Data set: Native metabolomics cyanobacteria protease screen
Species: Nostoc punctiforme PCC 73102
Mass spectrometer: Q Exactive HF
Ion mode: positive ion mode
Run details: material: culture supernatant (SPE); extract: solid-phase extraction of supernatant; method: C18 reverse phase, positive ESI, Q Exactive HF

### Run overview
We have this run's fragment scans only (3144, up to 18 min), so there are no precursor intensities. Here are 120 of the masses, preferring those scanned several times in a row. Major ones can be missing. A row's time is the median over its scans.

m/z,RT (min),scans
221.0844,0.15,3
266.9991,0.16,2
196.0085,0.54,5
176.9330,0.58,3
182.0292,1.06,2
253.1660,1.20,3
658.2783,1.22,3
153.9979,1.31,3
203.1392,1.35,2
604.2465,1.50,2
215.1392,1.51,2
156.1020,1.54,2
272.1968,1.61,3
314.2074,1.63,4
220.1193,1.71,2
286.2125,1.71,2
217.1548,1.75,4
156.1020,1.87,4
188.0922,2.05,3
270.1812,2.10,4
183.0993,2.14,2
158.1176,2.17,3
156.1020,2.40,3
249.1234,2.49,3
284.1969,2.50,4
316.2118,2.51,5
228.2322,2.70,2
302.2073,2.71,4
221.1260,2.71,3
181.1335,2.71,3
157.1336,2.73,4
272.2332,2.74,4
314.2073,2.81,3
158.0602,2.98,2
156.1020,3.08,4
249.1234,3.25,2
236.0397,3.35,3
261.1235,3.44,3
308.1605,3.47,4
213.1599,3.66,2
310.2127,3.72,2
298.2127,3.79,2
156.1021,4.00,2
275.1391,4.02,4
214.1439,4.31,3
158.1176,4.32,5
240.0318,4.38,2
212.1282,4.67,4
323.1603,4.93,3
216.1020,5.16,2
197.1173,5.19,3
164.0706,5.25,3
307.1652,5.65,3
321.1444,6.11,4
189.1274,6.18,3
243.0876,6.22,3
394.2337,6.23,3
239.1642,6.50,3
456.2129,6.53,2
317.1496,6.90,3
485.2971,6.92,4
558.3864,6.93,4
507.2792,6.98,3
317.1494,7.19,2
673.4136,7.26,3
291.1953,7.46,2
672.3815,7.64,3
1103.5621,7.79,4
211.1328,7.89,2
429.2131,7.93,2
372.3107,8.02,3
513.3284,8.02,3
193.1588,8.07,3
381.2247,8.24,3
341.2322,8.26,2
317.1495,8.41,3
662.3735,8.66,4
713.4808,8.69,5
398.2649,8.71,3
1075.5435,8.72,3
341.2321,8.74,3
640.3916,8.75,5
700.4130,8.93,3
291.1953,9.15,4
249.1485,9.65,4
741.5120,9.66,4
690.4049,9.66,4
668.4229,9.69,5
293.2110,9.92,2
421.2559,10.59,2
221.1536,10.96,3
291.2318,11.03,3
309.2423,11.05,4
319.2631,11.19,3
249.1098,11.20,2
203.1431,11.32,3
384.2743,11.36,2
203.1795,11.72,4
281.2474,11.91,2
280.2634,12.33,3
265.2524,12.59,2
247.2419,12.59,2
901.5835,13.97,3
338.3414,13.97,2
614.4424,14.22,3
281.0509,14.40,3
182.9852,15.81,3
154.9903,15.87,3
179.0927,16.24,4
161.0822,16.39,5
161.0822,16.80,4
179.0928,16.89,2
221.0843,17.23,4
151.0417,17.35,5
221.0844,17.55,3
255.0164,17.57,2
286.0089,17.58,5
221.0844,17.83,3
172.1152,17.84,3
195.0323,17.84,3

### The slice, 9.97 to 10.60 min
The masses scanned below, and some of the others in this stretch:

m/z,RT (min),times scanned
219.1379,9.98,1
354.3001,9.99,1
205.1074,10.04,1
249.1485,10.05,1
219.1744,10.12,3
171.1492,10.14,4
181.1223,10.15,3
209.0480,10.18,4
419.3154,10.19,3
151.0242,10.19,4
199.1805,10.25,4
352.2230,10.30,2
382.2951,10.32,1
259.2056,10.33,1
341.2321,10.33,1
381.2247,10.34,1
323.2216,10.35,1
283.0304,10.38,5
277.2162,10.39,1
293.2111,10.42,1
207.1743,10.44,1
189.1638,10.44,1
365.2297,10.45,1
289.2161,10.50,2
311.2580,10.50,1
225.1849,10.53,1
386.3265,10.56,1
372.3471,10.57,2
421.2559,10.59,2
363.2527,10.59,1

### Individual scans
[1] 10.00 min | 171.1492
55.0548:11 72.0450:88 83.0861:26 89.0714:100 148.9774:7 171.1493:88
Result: Likely formula C9H18N2O ([M+H]+, ion C9H19N2O+).
Ranked candidates for C9H18N2O [M+H]+:
- 3-Cyclohexyl-1,1-dimethylurea, CN(C)C(=O)NC1CCCCC1 (28%)
- other (72%)

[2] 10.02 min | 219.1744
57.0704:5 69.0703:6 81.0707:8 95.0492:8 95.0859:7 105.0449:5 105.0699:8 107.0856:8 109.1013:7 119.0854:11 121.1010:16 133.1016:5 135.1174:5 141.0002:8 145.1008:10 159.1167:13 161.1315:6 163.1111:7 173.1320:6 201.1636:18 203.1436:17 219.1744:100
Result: Fragments: 203.1436 C14H19O+, 201.1636 C15H21+. Ion formula C15H23O+; adduct and structure open.

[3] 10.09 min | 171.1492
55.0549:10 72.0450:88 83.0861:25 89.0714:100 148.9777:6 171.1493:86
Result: Likely formula C9H18N2O ([M+H]+, ion C9H19N2O+).
Ranked candidates for C9H18N2O [M+H]+:
- 3-Cyclohexyl-1,1-dimethylurea, CN(C)C(=O)NC1CCCCC1 (28%)
- other (72%)

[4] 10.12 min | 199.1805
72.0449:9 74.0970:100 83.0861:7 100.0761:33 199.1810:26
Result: Assigned product ions: 100.0761 C5H10NO+, 83.0861 C6H11+, 74.0970 C4H12N+, 72.0449 C3H6NO+. Likely formula C11H22N2O ([M+H]+, ion C11H23N2O+).
Ranked candidates for C11H22N2O [M+H]+:
- 3-cyclohexyl-1,1-diethylurea, CCN(CC)C(=O)NC1CCCCC1 (20%)
- other (80%)

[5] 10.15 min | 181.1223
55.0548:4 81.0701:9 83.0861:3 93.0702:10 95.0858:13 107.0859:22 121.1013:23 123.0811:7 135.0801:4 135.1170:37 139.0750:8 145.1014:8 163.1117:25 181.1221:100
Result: Neutral losses: H2O (water) to 163.1117, CH2O2 (formic acid (or H2O + CO)) to 135.1170, C3H6O2 (methyl acetate or propionic acid) to 107.0859. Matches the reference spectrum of Dihydroactinidiolide. Formula C11H16O2, ion [M+H]+, structure CC1(C)CCCC2(C)OC(=O)C=C12.

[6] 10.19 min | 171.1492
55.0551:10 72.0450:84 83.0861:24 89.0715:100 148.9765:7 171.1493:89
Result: Peaks explained: 89.0715 C3H9N2O+, 83.0861 C6H11+, 72.0450 C3H6NO+. Likely formula C9H18N2O ([M+H]+, ion C9H19N2O+).
Ranked candidates for C9H18N2O [M+H]+:
- 3-Cyclohexyl-1,1-dimethylurea, CN(C)C(=O)NC1CCCCC1 (28%)
- other (72%)

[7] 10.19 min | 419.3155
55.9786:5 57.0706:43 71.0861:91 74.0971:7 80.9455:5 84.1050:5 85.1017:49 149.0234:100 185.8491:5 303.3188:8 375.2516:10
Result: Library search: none. Formula candidates: C26H43O4+, score 0.88. If right, neutral C26H42O4, [M+H]+. Assuming C26H43O4+: fragments: 149.0234 C8H5O3+, 85.1017 C6H13+, 71.0861 C5H11+.

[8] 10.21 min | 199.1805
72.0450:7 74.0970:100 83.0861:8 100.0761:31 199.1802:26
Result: Fragments: 100.0761 C5H10NO+, 74.0970 C4H12N+. Likely formula C11H22N2O ([M+H]+, ion C11H23N2O+). Class: Organic carbonic acids and derivatives.
Ranked candidates for C11H22N2O [M+H]+:
- 3-cyclohexyl-1,1-diethylurea, CCN(CC)C(=O)NC1CCCCC1 (20%)
- other (80%)

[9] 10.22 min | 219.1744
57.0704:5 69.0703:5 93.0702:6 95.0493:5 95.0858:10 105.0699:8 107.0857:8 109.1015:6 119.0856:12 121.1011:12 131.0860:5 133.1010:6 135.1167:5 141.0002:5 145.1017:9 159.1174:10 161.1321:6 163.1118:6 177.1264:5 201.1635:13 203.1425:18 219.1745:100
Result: Fragments: 201.1635 C15H21+, 121.1011 C9H13+, 119.0856 C9H11+. Ion formula C15H23O+; adduct and structure open.

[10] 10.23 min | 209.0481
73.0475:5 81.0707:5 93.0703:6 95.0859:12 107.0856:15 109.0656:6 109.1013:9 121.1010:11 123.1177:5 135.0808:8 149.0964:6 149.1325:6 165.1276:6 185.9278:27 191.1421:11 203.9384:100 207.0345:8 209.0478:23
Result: Reads as inorganic or metal-containing ion. This scan alone may not settle the call.

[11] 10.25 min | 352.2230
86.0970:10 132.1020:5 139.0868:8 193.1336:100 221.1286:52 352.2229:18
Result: Fragments: 221.1286 C12H17N2O2+, 193.1336 C11H17N2O+. Ion formula probably C18H30N3O4+.

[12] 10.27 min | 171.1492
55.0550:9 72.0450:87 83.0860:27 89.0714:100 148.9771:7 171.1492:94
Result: Assigned product ions: 89.0714 C3H9N2O+, 83.0860 C6H11+, 72.0450 C3H6NO+, 55.0550 C4H7+. Likely formula C9H18N2O ([M+H]+, ion C9H19N2O+).
Ranked candidates for C9H18N2O [M+H]+:
- 3-Cyclohexyl-1,1-dimethylurea, CN(C)C(=O)NC1CCCCC1 (28%)
- other (72%)

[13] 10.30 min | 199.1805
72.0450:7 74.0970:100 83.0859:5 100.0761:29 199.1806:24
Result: Assigned product ions: 100.0761 C5H10NO+, 83.0859 C6H11+, 74.0970 C4H12N+, 72.0450 C3H6NO+. Likely formula C11H22N2O ([M+H]+, ion C11H23N2O+).
Ranked candidates for C11H22N2O [M+H]+:
- 3-cyclohexyl-1,1-diethylurea, CCN(CC)C(=O)NC1CCCCC1 (20%)
- other (80%)

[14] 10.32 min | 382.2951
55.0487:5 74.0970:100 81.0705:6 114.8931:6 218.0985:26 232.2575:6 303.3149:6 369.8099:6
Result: Ion formula C22H40NO4+; adduct and structure open.

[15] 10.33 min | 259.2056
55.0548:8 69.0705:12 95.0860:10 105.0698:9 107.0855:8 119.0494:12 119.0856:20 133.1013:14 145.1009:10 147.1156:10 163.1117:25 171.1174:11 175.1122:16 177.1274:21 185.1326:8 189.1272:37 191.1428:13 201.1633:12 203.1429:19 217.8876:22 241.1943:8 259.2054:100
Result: Assigned ions: 189.1272 C13H17O+, 177.1274 C12H17O+, 163.1117 C11H15O+. Ion formula C18H27O+; adduct and structure open.

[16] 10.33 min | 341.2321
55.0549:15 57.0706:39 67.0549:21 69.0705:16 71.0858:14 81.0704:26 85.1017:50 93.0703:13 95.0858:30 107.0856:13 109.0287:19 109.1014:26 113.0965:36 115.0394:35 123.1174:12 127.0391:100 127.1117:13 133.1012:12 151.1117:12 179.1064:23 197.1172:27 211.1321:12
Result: Fragment formulas: 127.0391 C6H7O3+, 85.1017 C6H13+. Ion formula probably C19H33O5+.

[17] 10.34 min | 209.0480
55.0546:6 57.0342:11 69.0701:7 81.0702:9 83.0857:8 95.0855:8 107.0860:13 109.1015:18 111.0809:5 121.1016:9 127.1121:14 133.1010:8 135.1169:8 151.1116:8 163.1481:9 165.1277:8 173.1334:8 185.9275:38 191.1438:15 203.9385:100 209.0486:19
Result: Reads as inorganic or metal-containing ion. This scan alone may not settle the call.

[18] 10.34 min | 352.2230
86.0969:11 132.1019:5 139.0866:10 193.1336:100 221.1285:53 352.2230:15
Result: Fragments: 221.1285 C12H17N2O2+, 193.1336 C11H17N2O+, 139.0866 C7H11N2O+, 86.0969 C5H12N+. Ion formula probably C18H30N3O4+. Class: Carboxylic acids and derivatives.

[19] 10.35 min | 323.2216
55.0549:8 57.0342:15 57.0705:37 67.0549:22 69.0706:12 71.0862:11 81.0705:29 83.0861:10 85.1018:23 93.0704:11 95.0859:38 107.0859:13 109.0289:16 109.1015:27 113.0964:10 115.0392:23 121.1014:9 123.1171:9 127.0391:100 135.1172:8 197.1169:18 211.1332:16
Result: Assigned ions: 127.0391 C6H7O3+, 95.0859 C7H11+. Ion formula C19H31O4+; adduct and structure open.

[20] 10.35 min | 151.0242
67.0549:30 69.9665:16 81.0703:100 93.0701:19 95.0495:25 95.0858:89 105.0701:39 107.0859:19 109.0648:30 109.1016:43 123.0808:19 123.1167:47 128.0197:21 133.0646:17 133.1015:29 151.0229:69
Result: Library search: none. Formula: undetermined.

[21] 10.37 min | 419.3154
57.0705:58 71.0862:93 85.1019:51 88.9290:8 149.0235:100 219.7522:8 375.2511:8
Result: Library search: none. Formula: undetermined. Small ions: 85.1019 C6H13+, 71.0862 C5H11+.

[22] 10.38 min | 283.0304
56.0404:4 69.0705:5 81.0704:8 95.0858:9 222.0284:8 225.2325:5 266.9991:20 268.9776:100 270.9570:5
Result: Reads as inorganic or metal-containing ion.

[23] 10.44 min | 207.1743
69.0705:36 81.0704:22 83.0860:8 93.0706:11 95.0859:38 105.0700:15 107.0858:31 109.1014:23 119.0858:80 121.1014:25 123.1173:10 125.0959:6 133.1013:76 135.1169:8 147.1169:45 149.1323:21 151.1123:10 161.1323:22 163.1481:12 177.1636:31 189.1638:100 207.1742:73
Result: Fragments: 189.1638 C14H21+, 147.1169 C11H15+, 133.1013 C10H13+, 119.0858 C9H11+. Ion formula C14H23O+; adduct and structure open.

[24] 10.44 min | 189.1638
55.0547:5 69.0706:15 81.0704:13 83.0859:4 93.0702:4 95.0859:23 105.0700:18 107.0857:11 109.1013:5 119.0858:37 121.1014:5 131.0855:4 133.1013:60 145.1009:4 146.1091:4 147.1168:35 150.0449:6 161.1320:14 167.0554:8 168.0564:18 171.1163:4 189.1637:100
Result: Peaks explained: 133.1013 C10H13+, 119.0858 C9H11+. Ion formula C14H21+; adduct and structure open.

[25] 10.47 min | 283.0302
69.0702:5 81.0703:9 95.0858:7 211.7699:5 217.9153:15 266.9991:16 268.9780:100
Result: Reads as inorganic or metal-containing ion. This scan alone may not settle the call.

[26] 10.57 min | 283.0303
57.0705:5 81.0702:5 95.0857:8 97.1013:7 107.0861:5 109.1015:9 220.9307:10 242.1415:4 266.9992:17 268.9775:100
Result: Reads as inorganic or metal-containing ion.

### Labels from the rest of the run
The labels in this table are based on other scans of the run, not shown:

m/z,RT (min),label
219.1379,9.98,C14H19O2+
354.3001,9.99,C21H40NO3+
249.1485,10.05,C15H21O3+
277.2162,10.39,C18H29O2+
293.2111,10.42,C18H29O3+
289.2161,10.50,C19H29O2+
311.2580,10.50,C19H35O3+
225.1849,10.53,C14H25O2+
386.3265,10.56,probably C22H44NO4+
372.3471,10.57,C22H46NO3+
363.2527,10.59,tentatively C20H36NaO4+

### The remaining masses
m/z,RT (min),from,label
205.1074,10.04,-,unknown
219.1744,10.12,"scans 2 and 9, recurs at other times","C15H23O+ (perhaps background, or a peak's tail)"
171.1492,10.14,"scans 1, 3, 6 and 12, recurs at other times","probably C9H18N2O [M+H]+ (perhaps background, or a peak's tail)"
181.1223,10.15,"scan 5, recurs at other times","putatively Dihydroactinidiolide, C11H16O2 [M+H]+ (perhaps background, or a peak's tail)"
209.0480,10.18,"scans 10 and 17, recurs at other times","probably an inorganic or metal-containing ion (perhaps background, or a peak's tail)"
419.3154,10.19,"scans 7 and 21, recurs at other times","unknown (perhaps background, or a peak's tail)"
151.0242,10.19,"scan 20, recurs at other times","unknown (perhaps background, or a peak's tail)"
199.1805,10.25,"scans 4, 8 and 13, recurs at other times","probably C11H22N2O [M+H]+ (perhaps background, or a peak's tail)"
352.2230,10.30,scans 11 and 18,tentatively C18H30N3O4+
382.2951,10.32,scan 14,C22H40NO4+
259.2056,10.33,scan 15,C18H27O+
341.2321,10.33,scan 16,tentatively C19H33O5+
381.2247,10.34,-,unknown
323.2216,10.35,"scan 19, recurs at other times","C19H31O4+ (perhaps background, or a peak's tail)"
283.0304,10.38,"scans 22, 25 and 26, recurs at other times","probably an inorganic or metal-containing ion (perhaps background, or a peak's tail)"
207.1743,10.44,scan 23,C14H23O+
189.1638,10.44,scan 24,C14H21+
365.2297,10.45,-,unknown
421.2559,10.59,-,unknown